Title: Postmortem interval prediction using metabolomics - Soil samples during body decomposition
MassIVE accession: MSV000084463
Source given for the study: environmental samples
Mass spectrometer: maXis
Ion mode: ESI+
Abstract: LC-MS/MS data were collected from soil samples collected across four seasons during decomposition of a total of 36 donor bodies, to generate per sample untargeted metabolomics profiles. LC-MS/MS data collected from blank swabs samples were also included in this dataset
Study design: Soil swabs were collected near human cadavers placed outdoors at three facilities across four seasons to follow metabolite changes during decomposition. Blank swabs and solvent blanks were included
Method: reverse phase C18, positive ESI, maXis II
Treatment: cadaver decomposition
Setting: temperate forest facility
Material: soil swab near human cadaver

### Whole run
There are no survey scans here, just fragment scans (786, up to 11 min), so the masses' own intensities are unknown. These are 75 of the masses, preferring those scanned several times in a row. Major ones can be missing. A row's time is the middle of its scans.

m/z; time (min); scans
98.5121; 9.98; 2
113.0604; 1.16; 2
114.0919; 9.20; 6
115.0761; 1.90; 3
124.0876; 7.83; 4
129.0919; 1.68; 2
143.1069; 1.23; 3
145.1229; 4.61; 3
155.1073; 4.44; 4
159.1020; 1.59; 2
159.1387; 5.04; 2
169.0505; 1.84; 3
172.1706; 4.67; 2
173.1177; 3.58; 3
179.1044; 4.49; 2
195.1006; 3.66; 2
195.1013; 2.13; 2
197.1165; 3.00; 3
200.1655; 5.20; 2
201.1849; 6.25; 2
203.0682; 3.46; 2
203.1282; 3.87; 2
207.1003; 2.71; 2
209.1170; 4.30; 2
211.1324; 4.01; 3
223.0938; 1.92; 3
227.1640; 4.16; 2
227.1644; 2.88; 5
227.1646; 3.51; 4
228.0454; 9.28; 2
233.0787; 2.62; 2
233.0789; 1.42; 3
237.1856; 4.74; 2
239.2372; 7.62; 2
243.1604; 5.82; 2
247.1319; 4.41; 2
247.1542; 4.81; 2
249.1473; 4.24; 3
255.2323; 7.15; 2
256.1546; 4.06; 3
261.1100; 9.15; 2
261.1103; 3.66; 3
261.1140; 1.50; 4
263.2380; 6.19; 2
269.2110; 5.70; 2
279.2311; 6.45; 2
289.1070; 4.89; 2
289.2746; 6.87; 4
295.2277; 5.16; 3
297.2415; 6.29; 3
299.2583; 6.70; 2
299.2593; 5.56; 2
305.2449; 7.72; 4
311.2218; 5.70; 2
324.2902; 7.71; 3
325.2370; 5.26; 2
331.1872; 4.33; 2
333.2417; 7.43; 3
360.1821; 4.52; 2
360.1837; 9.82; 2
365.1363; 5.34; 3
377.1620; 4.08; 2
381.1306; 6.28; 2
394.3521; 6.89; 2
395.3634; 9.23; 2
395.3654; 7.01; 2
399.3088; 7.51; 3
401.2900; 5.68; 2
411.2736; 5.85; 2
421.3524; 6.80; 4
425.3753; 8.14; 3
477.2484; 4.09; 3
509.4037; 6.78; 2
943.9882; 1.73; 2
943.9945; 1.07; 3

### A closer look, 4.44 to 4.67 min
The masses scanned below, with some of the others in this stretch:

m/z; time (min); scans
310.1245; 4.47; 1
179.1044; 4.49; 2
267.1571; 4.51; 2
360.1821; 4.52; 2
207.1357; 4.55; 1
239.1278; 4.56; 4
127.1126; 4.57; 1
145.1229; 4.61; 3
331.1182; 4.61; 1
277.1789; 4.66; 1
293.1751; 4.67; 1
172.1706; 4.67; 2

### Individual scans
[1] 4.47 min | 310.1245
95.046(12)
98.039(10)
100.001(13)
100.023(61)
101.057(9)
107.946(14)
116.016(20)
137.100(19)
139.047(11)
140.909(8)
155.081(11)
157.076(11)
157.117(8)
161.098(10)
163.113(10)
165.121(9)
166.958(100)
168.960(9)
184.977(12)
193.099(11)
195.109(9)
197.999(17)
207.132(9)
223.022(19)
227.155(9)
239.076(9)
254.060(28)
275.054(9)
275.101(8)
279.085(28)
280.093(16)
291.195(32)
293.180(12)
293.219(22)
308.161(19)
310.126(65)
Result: Likely formula C12H24NO4PS ([M+H]+, ion C12H25NO4PS+). A better scan would help confirm this.
Peaks: 310.126 = C12H25NO4PS+ precursor; 279.085 = C11H20O4PS+ (CH5N lost); 254.060 = C8H17NO4PS+ (C4H8 lost); 197.999 = C4H9NO4PS+; 193.099 = C8H18O3P+; 166.958 = C3H4O4PS+; 163.113 = C11H15O+; 161.098 = C8H17OS+; 116.016 = C4H6NOS+; 100.023 = C4H6NS+

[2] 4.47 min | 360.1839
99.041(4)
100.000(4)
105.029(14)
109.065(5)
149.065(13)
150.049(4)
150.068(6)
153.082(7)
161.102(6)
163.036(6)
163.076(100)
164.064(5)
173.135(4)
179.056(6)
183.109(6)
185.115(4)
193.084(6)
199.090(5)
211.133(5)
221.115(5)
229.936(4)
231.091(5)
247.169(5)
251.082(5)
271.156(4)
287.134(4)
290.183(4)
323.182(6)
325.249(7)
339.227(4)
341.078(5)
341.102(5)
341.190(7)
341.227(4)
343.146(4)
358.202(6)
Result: Best ion formula, uncertain: C20H26NO5+. A better scan would help confirm this.
Peaks: 247.169 = C16H23O2+; 221.115 = C13H17O3+; 211.133 = C12H19O3+; 193.084 = C11H13O3+; 185.115 = C10H17O3+; 163.076 = C10H11O2+; 109.065 = C7H9O+

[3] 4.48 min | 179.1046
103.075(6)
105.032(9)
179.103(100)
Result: Likely formula C9H16O2 ([M+Na]+, ion C9H16NaO2+). Another ion of the same compound would help confirm this.
Peaks: 179.103 = C9H16NaO2+ precursor; 105.032 = C5H6NaO+ (C4H10O lost); 103.075 = C5H11O2+ (C4H5Na lost)

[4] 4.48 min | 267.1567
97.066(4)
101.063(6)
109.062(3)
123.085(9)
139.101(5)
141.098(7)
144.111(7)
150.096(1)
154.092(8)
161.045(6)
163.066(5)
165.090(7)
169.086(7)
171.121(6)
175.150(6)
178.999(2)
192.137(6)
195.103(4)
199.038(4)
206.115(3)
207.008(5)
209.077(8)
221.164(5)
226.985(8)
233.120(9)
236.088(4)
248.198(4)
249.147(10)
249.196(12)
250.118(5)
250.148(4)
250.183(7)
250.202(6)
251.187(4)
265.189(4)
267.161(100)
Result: Best ion formula, uncertain: C15H23O4+. A better scan would help confirm this.

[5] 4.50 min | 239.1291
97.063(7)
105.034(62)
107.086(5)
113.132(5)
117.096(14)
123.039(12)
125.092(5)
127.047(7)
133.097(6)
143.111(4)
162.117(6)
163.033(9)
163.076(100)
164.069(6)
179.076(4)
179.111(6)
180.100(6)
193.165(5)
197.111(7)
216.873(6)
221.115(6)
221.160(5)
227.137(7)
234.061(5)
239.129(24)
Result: Likely formula C13H18O4 ([M+H]+, ion C13H19O4+). Class: Benzene and substituted derivatives. A better scan would help confirm this.
Peaks: 239.129 = C13H19O4+ precursor; 221.115 = C13H17O3+ (H2O lost); 163.076 = C10H11O2+ (C3H8O2 lost); 107.086 = C8H11+; 105.034 = C7H5O+

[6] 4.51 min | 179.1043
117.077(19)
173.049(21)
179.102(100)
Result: Best ion formula, uncertain: C9H16NaO2+. Another ion of the same compound would help confirm this.

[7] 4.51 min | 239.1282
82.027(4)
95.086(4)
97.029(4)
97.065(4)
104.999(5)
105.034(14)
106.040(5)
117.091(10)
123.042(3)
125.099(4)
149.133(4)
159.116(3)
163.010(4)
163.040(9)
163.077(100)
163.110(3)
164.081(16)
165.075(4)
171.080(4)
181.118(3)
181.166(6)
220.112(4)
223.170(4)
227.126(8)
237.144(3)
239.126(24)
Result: Likely formula C13H18O4 ([M+H]+, ion C13H19O4+).
Peaks: 239.126 = C13H19O4+ precursor; 171.080 = C12H11O+; 163.077 = C10H11O2+ (C3H8O2 lost); 149.133 = C11H17+ (C2H2O4 lost); 117.091 = C6H13O2+; 105.034 = C7H5O+; 97.065 = C6H9O+; 95.086 = C7H11+

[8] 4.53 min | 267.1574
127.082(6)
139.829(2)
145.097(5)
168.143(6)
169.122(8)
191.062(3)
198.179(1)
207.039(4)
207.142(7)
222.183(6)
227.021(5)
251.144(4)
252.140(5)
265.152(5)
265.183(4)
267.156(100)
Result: Best ion formula, uncertain: C15H23O4+. A better scan would help confirm this.

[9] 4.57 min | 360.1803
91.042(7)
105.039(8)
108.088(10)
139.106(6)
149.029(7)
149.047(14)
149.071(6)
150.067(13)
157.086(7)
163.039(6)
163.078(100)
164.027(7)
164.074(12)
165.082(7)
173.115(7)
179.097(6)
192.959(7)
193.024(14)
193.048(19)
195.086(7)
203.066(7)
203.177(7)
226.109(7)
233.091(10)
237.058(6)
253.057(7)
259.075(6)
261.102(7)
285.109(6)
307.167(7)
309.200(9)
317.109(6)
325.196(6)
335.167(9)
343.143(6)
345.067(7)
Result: The ion is C20H26NO5+. A better scan would help confirm this. Much of the strong signal is not assigned to this ion.

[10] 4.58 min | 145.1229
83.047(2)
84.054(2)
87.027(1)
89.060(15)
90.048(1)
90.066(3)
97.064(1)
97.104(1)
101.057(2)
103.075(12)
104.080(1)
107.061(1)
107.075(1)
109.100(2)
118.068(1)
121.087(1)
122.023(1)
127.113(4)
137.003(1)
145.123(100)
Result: Likely formula C8H16O2 ([M+H]+, ion C8H17O2+).
Peaks: 145.123 = C8H17O2+ precursor; 127.113 = C8H15O+ (H2O lost); 109.100 = C8H13+ (2 H2O lost); 103.075 = C5H11O2+ (C3H6 lost); 97.064 = C6H9O+; 83.047 = C5H7O+

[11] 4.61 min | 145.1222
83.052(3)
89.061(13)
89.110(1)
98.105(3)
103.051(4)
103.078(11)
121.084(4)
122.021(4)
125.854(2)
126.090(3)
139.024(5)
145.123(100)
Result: Likely formula C8H16O2 ([M+H]+, ion C8H17O2+).

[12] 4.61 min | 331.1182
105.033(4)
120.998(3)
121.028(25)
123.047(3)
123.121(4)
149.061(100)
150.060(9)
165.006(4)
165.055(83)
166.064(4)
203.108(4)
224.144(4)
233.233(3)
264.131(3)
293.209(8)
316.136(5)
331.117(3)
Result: Likely formula C18H18O6 ([M+H]+, ion C18H19O6+). A better scan would help confirm this.
Peaks: 331.117 = C18H19O6+ precursor; 165.055 = C9H9O3+; 149.061 = C9H9O2+; 121.028 = C7H5O2+; 105.033 = C7H5O+
Possible structures for C18H18O6 [M+H]+ (probability): O=C(OCCOCCOC(=O)c1ccc(O)cc1)c1ccccc1 (in silico) 0.15; O=C(OCCOCCOC(=O)c1ccccc1O)c1ccccc1 (in silico) 0.06; something else 0.79

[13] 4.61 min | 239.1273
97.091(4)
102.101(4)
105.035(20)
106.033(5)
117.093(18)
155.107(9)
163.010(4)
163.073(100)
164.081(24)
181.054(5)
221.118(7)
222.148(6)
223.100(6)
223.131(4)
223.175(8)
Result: The ion is C13H19O4+. A better scan would help confirm this. Much of the strong signal is not assigned to this ion.

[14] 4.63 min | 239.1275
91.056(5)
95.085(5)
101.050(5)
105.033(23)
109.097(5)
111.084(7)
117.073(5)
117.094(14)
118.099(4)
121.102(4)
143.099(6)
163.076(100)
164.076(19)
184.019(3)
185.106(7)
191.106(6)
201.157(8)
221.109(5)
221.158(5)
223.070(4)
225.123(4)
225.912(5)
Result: Likely formula C13H18O4 ([M+H]+, ion C13H19O4+). A better scan would help confirm this.
Peaks: 191.106 = C12H15O2+ (CH4O2 lost); 163.076 = C10H11O2+ (C3H8O2 lost); 121.102 = C9H13+; 105.033 = C7H5O+; 95.085 = C7H11+; 91.056 = C7H7+
Possible structures for C13H18O4 [M+H]+ (probability): 1-(2-hydroxypropoxy)propan-2-yl benzoate, CC(O)COCC(C)OC(=O)c1ccccc1 0.17; 1-(1-hydroxypropan-2-yloxy)propan-2-yl benzoate, CC(CO)OCC(C)OC(=O)c1ccccc1 0.08; 2-(2-hydroxypropoxy)propyl benzoate, CC(O)COC(C)COC(=O)c1ccccc1 0.08; 3-(3-hydroxypropoxy)propyl benzoate, O=C(OCCCOCCCO)c1ccccc1 0.05; 2-(1-hydroxypropan-2-yloxy)propyl benzoate, CC(CO)OC(C)COC(=O)c1ccccc1 0.04; something else 0.58

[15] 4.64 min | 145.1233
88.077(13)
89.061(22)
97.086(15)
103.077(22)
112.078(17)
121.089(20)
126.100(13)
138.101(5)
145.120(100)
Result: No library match. No formula scored well. Precursor loses C3H6 to 103.077, C4H8 to 89.061. Fragments with one fitting formula: 103.077 C5H11O2+, 89.061 C4H9O2+, 88.077 C4H10NO+.

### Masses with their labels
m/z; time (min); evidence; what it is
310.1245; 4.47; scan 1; probably C12H24NO4PS [M+H]+
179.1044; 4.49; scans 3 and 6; probably C9H16O2 [M+Na]+
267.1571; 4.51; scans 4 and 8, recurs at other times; tentatively C15H23O4+ (perhaps background, or a peak's tail)
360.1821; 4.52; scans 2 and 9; tentatively C20H26NO5+
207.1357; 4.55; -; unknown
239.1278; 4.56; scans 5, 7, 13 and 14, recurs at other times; probably C13H18O4 [M+H]+ (perhaps background, or a peak's tail)
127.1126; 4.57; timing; probably [M+H-H2O]+ of the molecule that gives 145.1229 (C8H16O2)
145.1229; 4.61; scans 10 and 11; probably C8H16O2 [M+H]+
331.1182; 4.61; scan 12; probably C18H18O6 [M+H]+
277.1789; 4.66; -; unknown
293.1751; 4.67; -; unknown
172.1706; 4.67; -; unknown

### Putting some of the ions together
- At 4.61 min, 2 masses probably come from one molecule, C8H16O2: 145.1229 [M+H]+ and 127.1126 [M+H-H2O]+.